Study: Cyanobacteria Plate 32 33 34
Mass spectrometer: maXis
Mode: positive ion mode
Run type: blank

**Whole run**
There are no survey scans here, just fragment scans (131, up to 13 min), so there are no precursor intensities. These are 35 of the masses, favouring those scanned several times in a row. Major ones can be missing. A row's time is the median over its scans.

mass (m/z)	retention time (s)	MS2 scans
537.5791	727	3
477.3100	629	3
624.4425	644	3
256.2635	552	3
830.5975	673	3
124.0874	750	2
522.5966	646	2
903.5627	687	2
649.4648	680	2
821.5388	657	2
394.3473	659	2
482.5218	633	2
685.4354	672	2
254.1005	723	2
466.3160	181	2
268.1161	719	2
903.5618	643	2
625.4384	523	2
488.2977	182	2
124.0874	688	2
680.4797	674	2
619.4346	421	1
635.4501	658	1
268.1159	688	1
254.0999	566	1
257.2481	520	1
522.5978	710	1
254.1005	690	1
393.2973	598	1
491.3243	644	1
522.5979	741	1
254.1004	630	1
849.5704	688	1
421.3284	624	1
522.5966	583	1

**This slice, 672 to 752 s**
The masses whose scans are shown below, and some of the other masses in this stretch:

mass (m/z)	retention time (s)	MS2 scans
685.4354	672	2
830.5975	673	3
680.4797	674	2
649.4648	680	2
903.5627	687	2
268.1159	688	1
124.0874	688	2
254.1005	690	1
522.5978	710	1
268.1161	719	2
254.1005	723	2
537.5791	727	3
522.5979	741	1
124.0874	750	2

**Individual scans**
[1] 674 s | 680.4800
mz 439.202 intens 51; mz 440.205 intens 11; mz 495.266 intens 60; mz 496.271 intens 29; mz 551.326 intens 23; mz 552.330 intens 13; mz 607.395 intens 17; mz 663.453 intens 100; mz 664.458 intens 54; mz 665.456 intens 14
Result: [M+NH4]+ of C42H63O4P, probably Tris(2,4-di-tert-butylphenyl)phosphate, CC(C)(C)c1ccc(OP(=O)(Oc2ccc(C(C)(C)C)cc2C(C)(C)C)Oc2ccc(C(C)(C)C)cc2C(C)(C)C)c(C(C)(C)C)c1. Confidence 0.84.
Assigned peaks: 439.202 C26H32O4P+ | 495.266 C30H40O4P+ | 551.326 C34H48O4P+ | 607.395 C38H56O4P+ loss of C4H11N | 663.453 C42H64O4P+ loss of NH3 | 664.458 C42H65O4P+•
Candidates for C42H63O4P [M+NH4]+, with the chance of each: Tris(2,4-di-tert-butylphenyl)phosphate, CC(C)(C)c1ccc(OP(=O)(Oc2ccc(C(C)(C)C)cc2C(C)(C)C)Oc2ccc(C(C)(C)C)cc2C(C)(C)C)c(C(C)(C)C)c1: 0.84 | none of these: 0.16

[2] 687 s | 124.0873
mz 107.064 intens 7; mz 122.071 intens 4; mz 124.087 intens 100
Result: The ion is C6H10N3+. A better scan would help confirm this.

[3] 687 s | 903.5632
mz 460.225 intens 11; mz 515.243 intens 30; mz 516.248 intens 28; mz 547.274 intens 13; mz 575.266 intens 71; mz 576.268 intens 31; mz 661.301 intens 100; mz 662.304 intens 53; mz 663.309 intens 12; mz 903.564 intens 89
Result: [M+H]+ of C55H74N4O7; a weak lead is C=Cc1c(C)c2cc3nc(c4c5nc(cc6[nH]c(cc1[nH]2)c(C)c6CC)C(C)=C5C(=O)OC4(O)C(=O)OC)C(CCC(=O)OCC=C(C)CCCC(C)CCCC(C)CCCC(C)C)C3C or something close to it. A better scan would help confirm this. Confidence 0.57.
Assigned peaks: 516.248 C30H34N3O5+ | 547.274 C36H37NO4+• | 575.266 C35H35N4O4+ | 661.301 C39H41N4O6+ | 903.564 C55H75N4O7+ (precursor)

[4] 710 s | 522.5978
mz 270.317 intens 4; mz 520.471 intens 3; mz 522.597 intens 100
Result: The ion is C36H76N+. A better scan would help confirm this. Confidence 0.97.
Assigned peaks: 270.317 C18H40N+ | 522.597 C36H76N+ (precursor)

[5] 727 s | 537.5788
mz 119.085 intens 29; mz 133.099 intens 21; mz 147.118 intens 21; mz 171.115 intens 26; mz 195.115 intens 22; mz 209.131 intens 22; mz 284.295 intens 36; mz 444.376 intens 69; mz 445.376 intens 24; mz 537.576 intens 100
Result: Small ions: 119.085 C9H11+. No confident formula. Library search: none.

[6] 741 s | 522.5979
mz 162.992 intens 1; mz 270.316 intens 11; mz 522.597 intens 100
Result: The ion is C36H76N+. A better scan would help confirm this. Confidence 0.96.
Assigned peaks: 270.316 C18H40N+ | 522.597 C36H76N+ (precursor)

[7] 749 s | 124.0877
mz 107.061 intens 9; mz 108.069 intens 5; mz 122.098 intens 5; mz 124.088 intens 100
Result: Ion C6H10N3+, likely [M+H]+ of C6H9N3; structure open. Confidence 0.84.
Assigned peaks: 107.061 C6H7N2+ loss of NH3 | 108.069 C6H8N2+• | 124.088 C6H10N3+ (precursor)

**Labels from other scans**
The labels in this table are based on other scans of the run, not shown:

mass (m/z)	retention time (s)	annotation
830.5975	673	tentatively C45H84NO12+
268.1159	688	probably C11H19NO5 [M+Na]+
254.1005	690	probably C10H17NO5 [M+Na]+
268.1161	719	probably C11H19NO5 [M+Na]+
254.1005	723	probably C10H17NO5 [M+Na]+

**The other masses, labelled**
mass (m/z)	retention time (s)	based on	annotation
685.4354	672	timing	probably [M+Na]+ of the molecule that gives 680.4797 (likely Tris(2,4-di-tert-butylphenyl)phosphate), usually a lab contaminant
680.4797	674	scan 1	likely Tris(2,4-di-tert-butylphenyl)phosphate, C42H63O4P [M+NH4]+, usually a lab contaminant
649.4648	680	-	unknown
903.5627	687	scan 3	tentatively C=Cc1c(C)c2cc3nc(c4c5nc(cc6[nH]c(cc1[nH]2)c(C)c6CC)C(C)=C5C(=O)OC4(O)C(=O)OC)C(CCC(=O)OCC=C(C)CCCC(C)CCCC(C)CCCC(C)C)C3C or an isomer, C55H74N4O7 [M+H]+
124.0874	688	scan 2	probably C6H10N3+
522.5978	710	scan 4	probably C36H76N+
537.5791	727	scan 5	unknown
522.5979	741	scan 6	probably C36H76N+
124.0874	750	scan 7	probably C6H9N3 [M+H]+

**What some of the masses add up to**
- At 674 s, 2 masses probably come from one molecule, likely Tris(2,4-di-tert-butylphenyl)phosphate (C42H63O4P), usually a lab contaminant: 680.4797 [M+NH4]+ and 685.4354 [M+Na]+.